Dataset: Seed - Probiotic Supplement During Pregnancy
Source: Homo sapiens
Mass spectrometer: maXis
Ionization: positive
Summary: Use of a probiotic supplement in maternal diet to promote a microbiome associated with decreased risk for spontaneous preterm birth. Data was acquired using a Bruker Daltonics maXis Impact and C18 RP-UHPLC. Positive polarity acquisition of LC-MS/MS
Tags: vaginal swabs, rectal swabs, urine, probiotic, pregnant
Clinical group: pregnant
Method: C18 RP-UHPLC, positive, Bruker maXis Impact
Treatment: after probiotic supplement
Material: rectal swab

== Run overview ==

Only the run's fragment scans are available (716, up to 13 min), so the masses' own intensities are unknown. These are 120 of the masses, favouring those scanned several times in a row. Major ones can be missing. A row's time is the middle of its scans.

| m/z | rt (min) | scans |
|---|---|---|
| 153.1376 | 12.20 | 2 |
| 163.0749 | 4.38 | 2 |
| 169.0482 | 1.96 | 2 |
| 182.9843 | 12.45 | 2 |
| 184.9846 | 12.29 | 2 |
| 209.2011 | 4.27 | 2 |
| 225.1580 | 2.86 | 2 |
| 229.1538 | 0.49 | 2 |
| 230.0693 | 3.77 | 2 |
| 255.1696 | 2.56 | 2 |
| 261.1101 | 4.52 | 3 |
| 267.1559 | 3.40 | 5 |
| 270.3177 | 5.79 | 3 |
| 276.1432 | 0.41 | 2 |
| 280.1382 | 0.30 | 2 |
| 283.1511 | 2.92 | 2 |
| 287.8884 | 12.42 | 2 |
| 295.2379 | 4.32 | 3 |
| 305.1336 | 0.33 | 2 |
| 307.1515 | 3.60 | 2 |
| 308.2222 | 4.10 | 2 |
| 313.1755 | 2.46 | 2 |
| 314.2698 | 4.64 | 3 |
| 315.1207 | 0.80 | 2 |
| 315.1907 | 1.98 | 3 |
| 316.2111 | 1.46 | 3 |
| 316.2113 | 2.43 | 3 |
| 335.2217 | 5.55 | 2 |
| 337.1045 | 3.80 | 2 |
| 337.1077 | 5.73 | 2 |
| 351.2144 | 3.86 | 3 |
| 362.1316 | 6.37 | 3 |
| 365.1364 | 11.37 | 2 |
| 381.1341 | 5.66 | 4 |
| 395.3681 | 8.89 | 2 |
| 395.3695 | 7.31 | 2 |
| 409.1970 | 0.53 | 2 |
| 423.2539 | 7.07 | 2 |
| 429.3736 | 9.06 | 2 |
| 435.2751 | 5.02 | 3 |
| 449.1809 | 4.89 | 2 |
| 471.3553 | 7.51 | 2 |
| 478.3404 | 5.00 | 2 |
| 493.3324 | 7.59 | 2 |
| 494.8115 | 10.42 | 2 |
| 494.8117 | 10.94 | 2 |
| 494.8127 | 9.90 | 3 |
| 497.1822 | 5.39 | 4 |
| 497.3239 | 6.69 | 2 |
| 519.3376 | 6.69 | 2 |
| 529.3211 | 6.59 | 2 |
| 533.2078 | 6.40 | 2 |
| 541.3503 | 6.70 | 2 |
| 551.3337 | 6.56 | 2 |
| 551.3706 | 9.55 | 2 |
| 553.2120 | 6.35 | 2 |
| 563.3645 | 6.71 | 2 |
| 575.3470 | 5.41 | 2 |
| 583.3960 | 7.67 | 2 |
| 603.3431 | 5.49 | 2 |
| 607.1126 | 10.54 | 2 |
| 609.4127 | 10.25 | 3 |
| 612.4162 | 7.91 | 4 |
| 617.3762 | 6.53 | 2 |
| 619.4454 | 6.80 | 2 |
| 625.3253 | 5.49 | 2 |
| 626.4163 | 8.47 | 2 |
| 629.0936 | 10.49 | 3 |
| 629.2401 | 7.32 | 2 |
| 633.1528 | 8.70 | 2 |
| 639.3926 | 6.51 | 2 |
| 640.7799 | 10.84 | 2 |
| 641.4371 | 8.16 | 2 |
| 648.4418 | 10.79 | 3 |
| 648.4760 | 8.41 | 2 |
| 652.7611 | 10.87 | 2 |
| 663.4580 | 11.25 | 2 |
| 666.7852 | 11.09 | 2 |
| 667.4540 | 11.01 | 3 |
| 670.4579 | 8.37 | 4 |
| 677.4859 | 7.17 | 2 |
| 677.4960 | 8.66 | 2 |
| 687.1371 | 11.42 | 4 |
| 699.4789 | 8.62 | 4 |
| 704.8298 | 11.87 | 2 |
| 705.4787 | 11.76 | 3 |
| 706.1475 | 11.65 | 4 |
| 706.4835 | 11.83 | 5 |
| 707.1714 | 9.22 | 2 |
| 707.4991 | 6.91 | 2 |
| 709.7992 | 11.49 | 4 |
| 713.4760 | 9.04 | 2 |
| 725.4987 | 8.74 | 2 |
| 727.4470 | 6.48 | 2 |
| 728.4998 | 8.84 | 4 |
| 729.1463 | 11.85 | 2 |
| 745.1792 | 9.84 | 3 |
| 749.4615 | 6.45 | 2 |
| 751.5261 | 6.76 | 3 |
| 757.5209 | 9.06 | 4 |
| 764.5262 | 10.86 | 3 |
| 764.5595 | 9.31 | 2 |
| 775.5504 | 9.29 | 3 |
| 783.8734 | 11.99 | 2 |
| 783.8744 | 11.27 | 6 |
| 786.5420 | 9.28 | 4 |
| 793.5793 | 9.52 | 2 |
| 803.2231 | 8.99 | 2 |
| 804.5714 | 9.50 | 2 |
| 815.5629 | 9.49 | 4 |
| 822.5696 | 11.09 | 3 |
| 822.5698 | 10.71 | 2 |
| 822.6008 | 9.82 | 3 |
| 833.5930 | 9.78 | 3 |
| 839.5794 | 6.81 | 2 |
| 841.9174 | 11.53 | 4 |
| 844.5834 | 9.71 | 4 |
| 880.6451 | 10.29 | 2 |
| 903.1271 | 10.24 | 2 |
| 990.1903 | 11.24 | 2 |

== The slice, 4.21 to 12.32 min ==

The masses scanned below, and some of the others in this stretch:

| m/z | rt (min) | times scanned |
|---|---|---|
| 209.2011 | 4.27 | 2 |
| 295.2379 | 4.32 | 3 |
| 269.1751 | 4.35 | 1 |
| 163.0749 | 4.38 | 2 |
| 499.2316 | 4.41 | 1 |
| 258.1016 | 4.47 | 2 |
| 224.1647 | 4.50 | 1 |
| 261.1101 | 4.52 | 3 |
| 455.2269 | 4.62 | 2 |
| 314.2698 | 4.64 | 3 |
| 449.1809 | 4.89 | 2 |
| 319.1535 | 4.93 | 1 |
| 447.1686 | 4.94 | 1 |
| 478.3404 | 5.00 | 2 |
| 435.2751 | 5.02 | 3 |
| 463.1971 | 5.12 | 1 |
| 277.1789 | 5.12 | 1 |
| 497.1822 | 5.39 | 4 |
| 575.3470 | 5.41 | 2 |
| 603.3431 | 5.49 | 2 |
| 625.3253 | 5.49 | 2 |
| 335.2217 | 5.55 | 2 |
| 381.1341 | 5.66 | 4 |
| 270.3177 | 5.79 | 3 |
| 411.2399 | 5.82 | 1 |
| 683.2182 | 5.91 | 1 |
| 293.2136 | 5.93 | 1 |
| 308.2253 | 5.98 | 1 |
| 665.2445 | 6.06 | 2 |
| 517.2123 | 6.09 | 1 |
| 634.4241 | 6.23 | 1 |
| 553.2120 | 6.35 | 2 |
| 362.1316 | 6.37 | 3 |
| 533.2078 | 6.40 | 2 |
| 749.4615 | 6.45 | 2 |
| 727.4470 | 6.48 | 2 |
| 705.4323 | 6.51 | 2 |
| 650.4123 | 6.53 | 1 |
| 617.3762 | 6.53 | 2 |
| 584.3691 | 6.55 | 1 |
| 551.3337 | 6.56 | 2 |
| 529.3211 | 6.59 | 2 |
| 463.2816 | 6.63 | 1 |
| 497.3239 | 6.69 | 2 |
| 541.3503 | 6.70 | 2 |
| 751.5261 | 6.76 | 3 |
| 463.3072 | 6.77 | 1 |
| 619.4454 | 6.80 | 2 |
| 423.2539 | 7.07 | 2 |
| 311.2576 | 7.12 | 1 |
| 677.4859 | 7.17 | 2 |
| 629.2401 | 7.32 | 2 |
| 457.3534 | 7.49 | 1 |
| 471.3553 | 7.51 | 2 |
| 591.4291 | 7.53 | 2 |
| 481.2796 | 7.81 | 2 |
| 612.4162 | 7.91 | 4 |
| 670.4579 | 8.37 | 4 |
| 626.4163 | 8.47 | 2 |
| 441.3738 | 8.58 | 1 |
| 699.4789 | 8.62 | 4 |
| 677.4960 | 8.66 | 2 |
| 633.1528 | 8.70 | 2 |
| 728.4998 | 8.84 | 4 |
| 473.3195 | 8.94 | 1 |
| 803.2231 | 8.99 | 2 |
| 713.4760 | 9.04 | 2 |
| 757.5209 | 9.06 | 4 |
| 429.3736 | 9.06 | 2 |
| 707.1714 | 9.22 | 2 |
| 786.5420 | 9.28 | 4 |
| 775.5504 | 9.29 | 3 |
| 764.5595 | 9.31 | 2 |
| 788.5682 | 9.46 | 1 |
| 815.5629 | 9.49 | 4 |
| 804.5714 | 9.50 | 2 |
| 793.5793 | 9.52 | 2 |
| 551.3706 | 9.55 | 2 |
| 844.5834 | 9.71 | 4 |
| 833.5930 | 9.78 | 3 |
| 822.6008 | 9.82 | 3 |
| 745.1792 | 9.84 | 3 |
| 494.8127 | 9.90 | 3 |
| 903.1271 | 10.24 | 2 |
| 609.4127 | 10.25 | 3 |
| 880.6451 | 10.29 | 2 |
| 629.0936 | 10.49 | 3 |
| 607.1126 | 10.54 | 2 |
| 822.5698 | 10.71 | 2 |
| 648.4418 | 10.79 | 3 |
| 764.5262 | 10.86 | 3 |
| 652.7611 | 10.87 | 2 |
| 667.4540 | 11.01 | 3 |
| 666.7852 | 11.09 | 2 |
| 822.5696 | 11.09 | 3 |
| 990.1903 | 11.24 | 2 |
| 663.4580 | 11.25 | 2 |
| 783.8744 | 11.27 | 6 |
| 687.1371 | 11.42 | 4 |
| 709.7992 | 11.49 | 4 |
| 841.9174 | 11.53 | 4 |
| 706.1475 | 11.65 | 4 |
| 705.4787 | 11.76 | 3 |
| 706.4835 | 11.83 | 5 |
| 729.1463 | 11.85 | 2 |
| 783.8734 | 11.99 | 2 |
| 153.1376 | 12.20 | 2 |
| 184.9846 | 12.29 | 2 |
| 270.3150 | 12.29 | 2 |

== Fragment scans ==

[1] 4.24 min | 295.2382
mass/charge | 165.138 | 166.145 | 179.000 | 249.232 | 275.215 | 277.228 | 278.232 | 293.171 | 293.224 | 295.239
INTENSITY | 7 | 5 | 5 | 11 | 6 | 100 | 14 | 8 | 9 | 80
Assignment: Level 4: C17H30N2O2 | [M+H]+.
Assigned peaks:
295.239: C17H31N2O2+ precursor
277.228: C17H29N2O+
249.232: C16H29N2+
165.138: C10H17N2+

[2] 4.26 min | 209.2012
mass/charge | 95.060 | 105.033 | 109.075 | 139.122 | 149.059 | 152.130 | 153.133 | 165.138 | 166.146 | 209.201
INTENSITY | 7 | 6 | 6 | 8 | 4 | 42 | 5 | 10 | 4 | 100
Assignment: Tentative composition C13H25N2+. Confidence 0.70.
Assigned peaks:
209.201: C13H25N2+ precursor
165.138: C10H17N2+
139.122: C8H15N2+
109.075: C6H9N2+
95.060: C5H7N2+

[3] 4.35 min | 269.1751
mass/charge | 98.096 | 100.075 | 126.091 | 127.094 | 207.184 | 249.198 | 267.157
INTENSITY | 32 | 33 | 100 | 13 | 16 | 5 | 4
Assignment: By mass alone: 98.096 C6H12N+. Ranked ion formulas (unconfirmed): C16H21N4+, score 0.10.

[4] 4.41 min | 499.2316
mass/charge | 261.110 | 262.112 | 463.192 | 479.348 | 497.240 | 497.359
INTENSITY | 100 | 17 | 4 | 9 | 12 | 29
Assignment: Tentative composition C26H36NaO8+. Confidence 0.86.

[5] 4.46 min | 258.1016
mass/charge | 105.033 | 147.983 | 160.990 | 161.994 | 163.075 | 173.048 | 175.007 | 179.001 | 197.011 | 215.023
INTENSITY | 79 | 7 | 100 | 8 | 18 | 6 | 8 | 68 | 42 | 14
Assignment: Reads as metal adduct ion. Confidence 0.55.

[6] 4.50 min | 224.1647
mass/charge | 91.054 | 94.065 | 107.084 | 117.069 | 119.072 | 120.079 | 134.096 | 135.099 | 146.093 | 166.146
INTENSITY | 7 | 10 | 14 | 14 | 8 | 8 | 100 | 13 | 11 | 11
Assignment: C13H22NO2+; most likely C13H21NO2 as [M+H]+. No structure assigned. This scan alone may not settle the call. Confidence 0.85.
Assigned peaks:
134.096: C9H12N+
120.079: C8H10N+
117.069: C9H9+
107.084: C8H11+
94.065: C6H8N+
91.054: C7H7+

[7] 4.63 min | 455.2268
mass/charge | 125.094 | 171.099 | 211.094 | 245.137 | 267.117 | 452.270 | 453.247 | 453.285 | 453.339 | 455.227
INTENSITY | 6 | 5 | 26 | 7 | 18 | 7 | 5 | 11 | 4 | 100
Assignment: Tentative composition C21H36NaO9+.
Assigned peaks:
455.227: C21H36NaO9+ precursor
267.117: C12H20NaO5+

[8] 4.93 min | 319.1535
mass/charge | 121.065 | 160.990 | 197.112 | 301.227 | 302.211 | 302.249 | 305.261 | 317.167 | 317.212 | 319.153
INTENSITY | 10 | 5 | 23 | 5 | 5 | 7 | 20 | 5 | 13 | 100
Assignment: Composition C16H24NaO5+; not identified further. This scan alone may not settle the call.

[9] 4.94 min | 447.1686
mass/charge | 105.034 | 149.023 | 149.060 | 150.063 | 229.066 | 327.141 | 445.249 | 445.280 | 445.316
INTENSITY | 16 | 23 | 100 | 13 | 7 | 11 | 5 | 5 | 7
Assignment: Tentative composition C23H27O9+. Confidence 0.90. Likely class: Benzene and substituted derivatives.
Candidates for C23H26O9 [M+H]+, with the chance of each:
0.13 O=C(OCCOCCOCCOCCOC(=O)c1ccccc1C(=O)O)c1ccccc1 (in silico)
0.06 O=C(OCCOCCOC(=O)c1ccccc1C(=O)OCCOCCO)c1ccccc1 (in silico)
0.81 other
Assigned peaks:
327.141: C16H23O7+
149.060: C9H9O2+
149.023: C8H5O3+
105.034: C7H5O+

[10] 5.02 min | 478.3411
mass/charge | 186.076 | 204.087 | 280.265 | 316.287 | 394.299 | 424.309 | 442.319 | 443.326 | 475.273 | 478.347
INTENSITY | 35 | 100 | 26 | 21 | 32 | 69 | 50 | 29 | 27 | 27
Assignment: C24H48NO8+; most likely C24H47NO8 as [M+H]+. No structure assigned. Confidence 0.94.
Assigned peaks:
442.319: C24H44NO6+
280.265: C18H34NO+
204.087: C8H14NO5+
186.076: C8H12NO4+

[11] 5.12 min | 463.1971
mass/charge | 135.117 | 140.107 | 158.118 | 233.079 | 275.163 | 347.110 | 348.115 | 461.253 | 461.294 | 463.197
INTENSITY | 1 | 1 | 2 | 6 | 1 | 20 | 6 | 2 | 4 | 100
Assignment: Tentative composition C22H32NaO9+. This scan alone may not settle the call. Confidence 0.74.
Assigned peaks:
347.110: C16H20NaO7+
135.117: C10H15+

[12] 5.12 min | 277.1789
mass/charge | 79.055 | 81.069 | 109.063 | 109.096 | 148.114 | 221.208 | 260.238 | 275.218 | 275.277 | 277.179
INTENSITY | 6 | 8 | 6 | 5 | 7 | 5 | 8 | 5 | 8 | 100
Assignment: Tentative composition C15H26NaO3+. This scan alone may not settle the call.

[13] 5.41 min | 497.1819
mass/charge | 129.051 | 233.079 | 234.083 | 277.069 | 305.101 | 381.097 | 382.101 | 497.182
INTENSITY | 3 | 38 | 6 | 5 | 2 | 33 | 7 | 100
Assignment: C25H30NaO9+; most likely C25H30O9 as [M+Na]+. No structure assigned. Confidence 0.92. Likely class: Benzene and substituted derivatives.
Assigned peaks:
381.097: C19H18NaO7+
129.051: C4H10NaO3+

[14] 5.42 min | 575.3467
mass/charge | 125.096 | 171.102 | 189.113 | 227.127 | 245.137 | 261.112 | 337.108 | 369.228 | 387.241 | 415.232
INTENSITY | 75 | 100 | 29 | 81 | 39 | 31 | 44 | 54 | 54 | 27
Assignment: Tentative composition C29H51O11+.
Assigned peaks:
415.232: C21H35O8+
369.228: C20H33O6+
337.108: C13H21O10+
261.112: C15H17O4+
245.137: C12H21O5+
227.127: C12H19O4+
171.102: C9H15O3+
125.096: C8H13O+

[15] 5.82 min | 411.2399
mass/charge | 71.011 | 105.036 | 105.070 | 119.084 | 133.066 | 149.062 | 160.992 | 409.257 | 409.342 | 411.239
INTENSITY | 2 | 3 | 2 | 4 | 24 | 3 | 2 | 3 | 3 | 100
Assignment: By mass alone: 71.011 C3H3O2+. Ranked ion formulas (unconfirmed): C19H39O7S+, score 0.09.

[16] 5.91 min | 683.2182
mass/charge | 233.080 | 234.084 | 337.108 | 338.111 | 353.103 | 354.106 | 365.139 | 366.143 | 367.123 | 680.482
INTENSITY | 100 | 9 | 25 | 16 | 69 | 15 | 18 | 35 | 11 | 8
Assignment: Ranked ion formulas (unconfirmed): C31H39O17+, score 0.48; C29H40NaO17+, score 0.08.

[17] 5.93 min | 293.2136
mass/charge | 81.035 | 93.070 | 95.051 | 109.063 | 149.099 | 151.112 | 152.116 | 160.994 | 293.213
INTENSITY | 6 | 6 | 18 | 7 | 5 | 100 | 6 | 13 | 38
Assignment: Tentative composition C18H29O3+. This scan alone may not settle the call. Confidence 0.74.
Assigned peaks:
151.112: C10H15O+
109.063: C7H9O+
93.070: C7H9+
81.035: C5H5O+

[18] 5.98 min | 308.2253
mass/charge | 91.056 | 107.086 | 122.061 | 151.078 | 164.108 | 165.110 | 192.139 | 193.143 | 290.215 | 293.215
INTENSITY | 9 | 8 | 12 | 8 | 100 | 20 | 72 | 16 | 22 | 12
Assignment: Tentative composition C18H30NO3+. This spectrum alone may not be enough to confirm it. Confidence 0.65.
Assigned peaks:
192.139: C12H18NO+
164.108: C10H14NO+
122.061: C7H8NO+
107.086: C8H11+

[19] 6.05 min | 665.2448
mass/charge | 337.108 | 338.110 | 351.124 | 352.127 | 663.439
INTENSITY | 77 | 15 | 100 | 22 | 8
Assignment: Ranked ion formulas (unconfirmed): C32H41O15+, score 0.36.

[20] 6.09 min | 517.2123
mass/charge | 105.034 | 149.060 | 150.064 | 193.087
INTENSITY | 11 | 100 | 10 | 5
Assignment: Tentative composition C27H33O10+. Confidence 0.90. Likely class: Benzene and substituted derivatives.
Assigned peaks:
193.087: C11H13O3+
149.060: C9H9O2+
105.034: C7H5O+

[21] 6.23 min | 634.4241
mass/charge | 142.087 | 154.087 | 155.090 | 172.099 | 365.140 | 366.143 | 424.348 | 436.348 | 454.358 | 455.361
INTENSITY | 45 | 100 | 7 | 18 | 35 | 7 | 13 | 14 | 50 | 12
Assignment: Losses from the precursor: C6H12O6 to 454.358. By mass alone: 142.087 C7H12NO2+.

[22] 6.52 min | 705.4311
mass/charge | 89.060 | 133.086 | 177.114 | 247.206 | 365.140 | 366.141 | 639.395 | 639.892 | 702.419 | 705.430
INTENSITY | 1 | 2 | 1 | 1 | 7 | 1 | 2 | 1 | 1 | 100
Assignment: By mass alone: 89.060 C4H9O2+. Possible markers: 89.060 (polyethylene glycol unit).

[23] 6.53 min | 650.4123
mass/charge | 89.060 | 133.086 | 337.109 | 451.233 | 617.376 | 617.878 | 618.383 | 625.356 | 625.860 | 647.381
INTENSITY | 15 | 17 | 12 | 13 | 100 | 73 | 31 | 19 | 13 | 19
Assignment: Losses from the precursor: CH4O to 618.383. By mass alone: 89.060 C4H9O2+.

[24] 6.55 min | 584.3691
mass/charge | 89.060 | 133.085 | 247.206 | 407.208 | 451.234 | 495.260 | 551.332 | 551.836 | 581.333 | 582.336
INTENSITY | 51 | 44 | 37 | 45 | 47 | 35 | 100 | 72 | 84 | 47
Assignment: By mass alone: 89.060 C4H9O2+. Possible markers: 89.060 (polyethylene glycol unit).

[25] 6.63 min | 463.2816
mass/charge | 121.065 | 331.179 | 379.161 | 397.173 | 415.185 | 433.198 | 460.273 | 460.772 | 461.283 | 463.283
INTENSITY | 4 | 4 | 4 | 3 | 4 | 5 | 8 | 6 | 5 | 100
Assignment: Tentative composition C23H44O7P+. This ion alone may not settle the call.

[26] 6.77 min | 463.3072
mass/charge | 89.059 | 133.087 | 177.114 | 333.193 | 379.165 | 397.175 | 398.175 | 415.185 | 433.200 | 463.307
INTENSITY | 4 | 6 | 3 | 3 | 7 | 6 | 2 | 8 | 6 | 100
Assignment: Tentative composition C27H43O6+.

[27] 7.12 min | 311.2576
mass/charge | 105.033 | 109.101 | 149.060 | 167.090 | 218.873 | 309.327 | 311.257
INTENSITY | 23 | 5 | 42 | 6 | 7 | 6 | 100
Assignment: Ranked ion formulas (unconfirmed): C19H35O3+, score 0.34.

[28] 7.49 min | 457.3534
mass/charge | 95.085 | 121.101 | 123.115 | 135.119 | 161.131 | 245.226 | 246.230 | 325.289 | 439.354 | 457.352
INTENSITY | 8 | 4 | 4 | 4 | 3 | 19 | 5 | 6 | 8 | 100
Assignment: By mass alone: 121.101 C9H13+.

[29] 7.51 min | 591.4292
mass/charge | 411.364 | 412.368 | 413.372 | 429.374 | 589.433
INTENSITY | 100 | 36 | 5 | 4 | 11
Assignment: C35H59O7+; most likely C35H58O7 as [M+H]+. No structure assigned. Confidence 0.95.
Candidates for C35H58O7 [M+H]+, with the chance of each:
0.47 CCC(CCC(C)C1CCC2C3C(=O)C=C4CC(OC5OC(CO)C(O)C(O)C5O)CCC4(C)C3CCC12C)C(C)C
0.53 other
Assigned peaks:
429.374: C29H49O2+
411.364: C29H47O+

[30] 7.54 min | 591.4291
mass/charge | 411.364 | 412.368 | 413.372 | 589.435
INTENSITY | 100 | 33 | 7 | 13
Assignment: C35H59O7+; most likely C35H58O7 as [M+H]+. No structure assigned. Confidence 0.95.
Candidates for C35H58O7 [M+H]+, with the chance of each:
0.47 CCC(CCC(C)C1CCC2C3C(=O)C=C4CC(OC5OC(CO)C(O)C(O)C5O)CCC4(C)C3CCC12C)C(C)C
0.53 other
Assigned peaks:
411.364: C29H47O+

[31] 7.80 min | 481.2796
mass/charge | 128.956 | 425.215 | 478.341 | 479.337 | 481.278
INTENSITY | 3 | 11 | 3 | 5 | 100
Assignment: C24H42NaO8+; most likely C24H42O8 as [M+Na]+. No structure assigned. This ion alone may not settle the call. Confidence 0.90.
Assigned peaks:
481.278: C24H42NaO8+ precursor
425.215: C20H34NaO8+

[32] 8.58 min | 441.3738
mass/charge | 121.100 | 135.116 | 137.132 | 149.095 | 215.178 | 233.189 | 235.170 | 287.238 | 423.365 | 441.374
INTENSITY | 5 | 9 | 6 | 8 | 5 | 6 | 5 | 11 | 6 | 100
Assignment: Level 3: C30H48O2 | [M+H]+ | 11-oxo-alpha-amyrin or isomer | C1(=O)C=C2C3C(C)C(C)CCC3(C)CCC2(C)C2(C)CCC3C(C)(C)C(O)CCC3(C)C12. (Prenol lipids).
Assigned peaks:
441.374: C30H49O2+ precursor
287.238: C20H31O+
235.170: C15H23O2+
233.189: C16H25O+
215.178: C16H23+
149.095: C10H13O+
137.132: C10H17+
135.116: C10H15+
121.100: C9H13+

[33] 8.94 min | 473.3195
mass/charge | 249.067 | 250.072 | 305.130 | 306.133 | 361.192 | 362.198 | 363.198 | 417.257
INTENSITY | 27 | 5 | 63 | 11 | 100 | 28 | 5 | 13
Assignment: C29H46O3P+; most likely C29H45O3P as [M+H]+. No structure assigned. Confidence 0.94. Likely class: Benzene and substituted derivatives.
Candidates for C29H45O3P [M+H]+, with the chance of each:
0.25 CC(C)(C)c1ccc(OP(C)(=O)Oc2ccc(C(C)(C)C)cc2C(C)(C)C)c(C(C)(C)C)c1
0.14 bis(2,4-ditert-butylphenyl) methyl phosphite, COP(Oc1ccc(C(C)(C)C)cc1C(C)(C)C)Oc1ccc(C(C)(C)C)cc1C(C)(C)C
0.11 Cc1cc(C(C)(C)C)c(OP(O)Oc2ccc(C(C)(C)C)cc2C(C)(C)C)c(C(C)(C)C)c1
0.50 other
Assigned peaks:
417.257: C25H38O3P+
361.192: C21H30O3P+
305.130: C17H22O3P+

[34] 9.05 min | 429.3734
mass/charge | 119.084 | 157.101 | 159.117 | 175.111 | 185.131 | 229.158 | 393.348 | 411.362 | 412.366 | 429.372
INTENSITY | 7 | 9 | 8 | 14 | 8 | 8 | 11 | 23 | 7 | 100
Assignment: C29H49O2+; most likely C29H48O2 as [M+H]+. No structure assigned. Confidence 0.85. Likely class: Steroids and steroid derivatives.
Candidates for C29H48O2 [M+H]+, with the chance of each:
0.23 CCC(CCC(C)C1CCC2C3C(=O)C=C4CC(O)CCC4(C)C3CCC12C)C(C)C
0.10 6alpha-hydroxystigmast-4-en-3-one, CCC(CCC(C)C1CCC2C3CC(O)C4=CC(=O)CCC4(C)C3CCC12C)C(C)C
0.05 CCC(CCC(C)C1CCC2C3C(C=O)=C4CC(O)CCC4(C)C3CCC12C)C(C)C
0.62 other
Assigned peaks:
429.372: C29H49O2+ precursor
411.362: C29H47O+
393.348: C29H45+
229.158: C16H21O+
185.131: C14H17+
175.111: C12H15O+
159.117: C12H15+
157.101: C12H13+
119.084: C9H11+

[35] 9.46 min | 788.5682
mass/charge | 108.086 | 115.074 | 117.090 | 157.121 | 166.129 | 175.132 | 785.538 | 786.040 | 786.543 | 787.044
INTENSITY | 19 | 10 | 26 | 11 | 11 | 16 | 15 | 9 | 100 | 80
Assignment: Not annotated.

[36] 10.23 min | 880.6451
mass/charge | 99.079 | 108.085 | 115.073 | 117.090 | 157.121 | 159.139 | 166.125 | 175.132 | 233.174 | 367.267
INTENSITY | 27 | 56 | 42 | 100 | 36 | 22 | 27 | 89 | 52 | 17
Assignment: By mass alone: 159.139 C9H19O2+.

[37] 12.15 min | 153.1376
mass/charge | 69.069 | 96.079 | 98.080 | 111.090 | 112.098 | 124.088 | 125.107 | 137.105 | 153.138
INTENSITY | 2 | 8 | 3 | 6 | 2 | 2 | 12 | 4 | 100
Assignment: Composition C9H17N2+; not identified further. Confidence 0.99. Likely class: Azepanes.
Assigned peaks:
153.138: C9H17N2+ precursor
137.105: C8H13N2+
125.107: C7H13N2+
111.090: C6H11N2+
96.079: C6H10N+
69.069: C5H9+

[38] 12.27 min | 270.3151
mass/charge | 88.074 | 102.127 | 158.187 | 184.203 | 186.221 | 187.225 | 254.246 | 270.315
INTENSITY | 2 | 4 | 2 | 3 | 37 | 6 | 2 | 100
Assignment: Composition C18H40N+; not identified further. Confidence 1.00. Likely class: Organonitrogen compounds.
Assigned peaks:
270.315: C18H40N+ precursor
186.221: C12H28N+
184.203: C12H26N+
102.127: C6H16N+

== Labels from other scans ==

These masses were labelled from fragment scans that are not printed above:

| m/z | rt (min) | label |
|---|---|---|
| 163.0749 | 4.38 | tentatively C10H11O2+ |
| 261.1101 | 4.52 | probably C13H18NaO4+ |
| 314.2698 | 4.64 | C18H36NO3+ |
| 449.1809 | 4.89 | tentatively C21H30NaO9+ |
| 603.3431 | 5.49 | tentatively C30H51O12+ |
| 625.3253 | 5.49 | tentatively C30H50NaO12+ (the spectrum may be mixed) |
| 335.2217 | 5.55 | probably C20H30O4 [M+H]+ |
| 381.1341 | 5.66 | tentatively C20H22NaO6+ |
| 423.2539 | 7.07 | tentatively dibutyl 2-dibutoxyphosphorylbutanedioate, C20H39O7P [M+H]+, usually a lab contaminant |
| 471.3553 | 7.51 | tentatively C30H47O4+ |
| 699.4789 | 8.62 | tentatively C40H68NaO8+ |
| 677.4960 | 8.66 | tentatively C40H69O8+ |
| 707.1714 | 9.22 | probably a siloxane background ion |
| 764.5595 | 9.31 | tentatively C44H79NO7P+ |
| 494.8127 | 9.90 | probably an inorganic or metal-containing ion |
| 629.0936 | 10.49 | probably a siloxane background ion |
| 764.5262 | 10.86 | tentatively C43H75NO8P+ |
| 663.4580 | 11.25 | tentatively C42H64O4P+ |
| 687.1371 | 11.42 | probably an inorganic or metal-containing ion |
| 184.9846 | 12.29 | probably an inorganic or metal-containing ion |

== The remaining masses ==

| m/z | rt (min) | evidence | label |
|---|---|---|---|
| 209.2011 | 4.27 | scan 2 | tentatively C13H25N2+ |
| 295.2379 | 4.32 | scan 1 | probably C17H30N2O2 [M+H]+ |
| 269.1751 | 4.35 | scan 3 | unknown |
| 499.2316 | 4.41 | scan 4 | tentatively C26H36NaO8+ |
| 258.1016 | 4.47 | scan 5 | probably a metal adduct ion |
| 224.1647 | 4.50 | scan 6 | probably C13H21NO2 [M+H]+ |
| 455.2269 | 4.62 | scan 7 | tentatively C21H36NaO9+ |
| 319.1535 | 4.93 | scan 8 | probably C16H24NaO5+ |
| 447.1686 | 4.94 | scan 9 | tentatively C23H27O9+ |
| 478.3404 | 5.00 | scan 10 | probably C24H47NO8 [M+H]+ |
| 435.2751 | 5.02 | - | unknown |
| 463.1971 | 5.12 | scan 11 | tentatively C22H32NaO9+ |
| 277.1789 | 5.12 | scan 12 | tentatively C15H26NaO3+ |
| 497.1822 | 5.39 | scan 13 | probably C25H30O9 [M+Na]+ |
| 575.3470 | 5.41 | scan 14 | tentatively C29H51O11+ |
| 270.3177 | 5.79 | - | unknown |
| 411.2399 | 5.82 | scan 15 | unknown |
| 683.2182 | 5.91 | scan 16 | unknown |
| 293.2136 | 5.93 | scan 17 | tentatively C18H29O3+ |
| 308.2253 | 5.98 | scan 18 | tentatively C18H30NO3+ |
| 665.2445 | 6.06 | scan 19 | unknown |
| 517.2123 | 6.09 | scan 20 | tentatively C27H33O10+ |
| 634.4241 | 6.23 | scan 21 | unknown |
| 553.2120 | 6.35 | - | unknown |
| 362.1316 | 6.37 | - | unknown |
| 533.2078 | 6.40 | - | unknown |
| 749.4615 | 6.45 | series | probably a PEG-type polymer or detergent, one of a series with steps of C2H4O |
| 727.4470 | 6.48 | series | probably a PEG-type polymer or detergent, one of a series with steps of C2H4O |
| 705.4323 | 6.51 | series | probably a PEG-type polymer or detergent, one of a series with steps of C2H4O |
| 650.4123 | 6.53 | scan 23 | unknown |
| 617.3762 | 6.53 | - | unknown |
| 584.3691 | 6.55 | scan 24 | unknown |
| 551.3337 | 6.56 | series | probably a PEG-type polymer or detergent, one of a series with steps of C2H4O |
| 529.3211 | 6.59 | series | probably a PEG-type polymer or detergent, one of a series with steps of C2H4O |
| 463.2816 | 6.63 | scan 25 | tentatively C23H44O7P+, in a PEG-type series, so probably a contaminant |
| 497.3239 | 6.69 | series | probably a PEG-type polymer or detergent, one of a series with steps of C2H4O |
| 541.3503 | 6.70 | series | probably a PEG-type polymer or detergent, one of a series with steps of C2H4O |
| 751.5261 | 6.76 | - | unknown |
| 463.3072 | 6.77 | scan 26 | tentatively C27H43O6+ |
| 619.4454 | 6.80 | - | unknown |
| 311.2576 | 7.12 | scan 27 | unknown |
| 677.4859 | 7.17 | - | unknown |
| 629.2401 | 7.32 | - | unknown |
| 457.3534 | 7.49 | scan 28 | unknown |
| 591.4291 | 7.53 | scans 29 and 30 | probably C35H58O7 [M+H]+ |
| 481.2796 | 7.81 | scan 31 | probably C24H42O8 [M+Na]+ |
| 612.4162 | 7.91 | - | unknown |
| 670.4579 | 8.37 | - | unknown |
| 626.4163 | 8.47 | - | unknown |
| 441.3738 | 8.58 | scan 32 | tentatively 11-oxo-alpha-amyrin or an isomer, C30H48O2 [M+H]+ |
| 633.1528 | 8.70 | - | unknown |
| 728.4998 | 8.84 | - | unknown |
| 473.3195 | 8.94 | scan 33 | probably C29H45O3P [M+H]+ |
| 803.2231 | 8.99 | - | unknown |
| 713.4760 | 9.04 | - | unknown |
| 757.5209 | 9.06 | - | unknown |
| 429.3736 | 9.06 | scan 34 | probably C29H48O2 [M+H]+ |
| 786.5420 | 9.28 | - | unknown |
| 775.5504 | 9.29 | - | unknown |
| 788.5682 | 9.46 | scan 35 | unknown |
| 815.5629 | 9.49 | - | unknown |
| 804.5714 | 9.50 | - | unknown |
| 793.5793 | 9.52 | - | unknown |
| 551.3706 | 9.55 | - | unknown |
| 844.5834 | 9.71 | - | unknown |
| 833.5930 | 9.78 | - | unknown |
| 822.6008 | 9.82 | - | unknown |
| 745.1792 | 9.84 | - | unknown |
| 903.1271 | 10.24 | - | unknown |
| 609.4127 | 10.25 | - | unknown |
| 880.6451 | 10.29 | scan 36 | unknown |
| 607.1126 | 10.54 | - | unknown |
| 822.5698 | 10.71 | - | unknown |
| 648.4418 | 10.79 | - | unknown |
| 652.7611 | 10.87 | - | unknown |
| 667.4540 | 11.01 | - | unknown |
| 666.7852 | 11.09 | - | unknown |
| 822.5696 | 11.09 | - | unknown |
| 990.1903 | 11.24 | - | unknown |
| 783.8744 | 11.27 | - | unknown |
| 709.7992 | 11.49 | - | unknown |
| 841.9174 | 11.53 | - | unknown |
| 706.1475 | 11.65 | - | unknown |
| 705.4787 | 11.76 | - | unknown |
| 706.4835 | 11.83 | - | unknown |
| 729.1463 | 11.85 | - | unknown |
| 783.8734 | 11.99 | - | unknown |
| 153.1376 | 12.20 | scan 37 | C9H17N2+ |
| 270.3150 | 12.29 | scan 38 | C18H40N+ |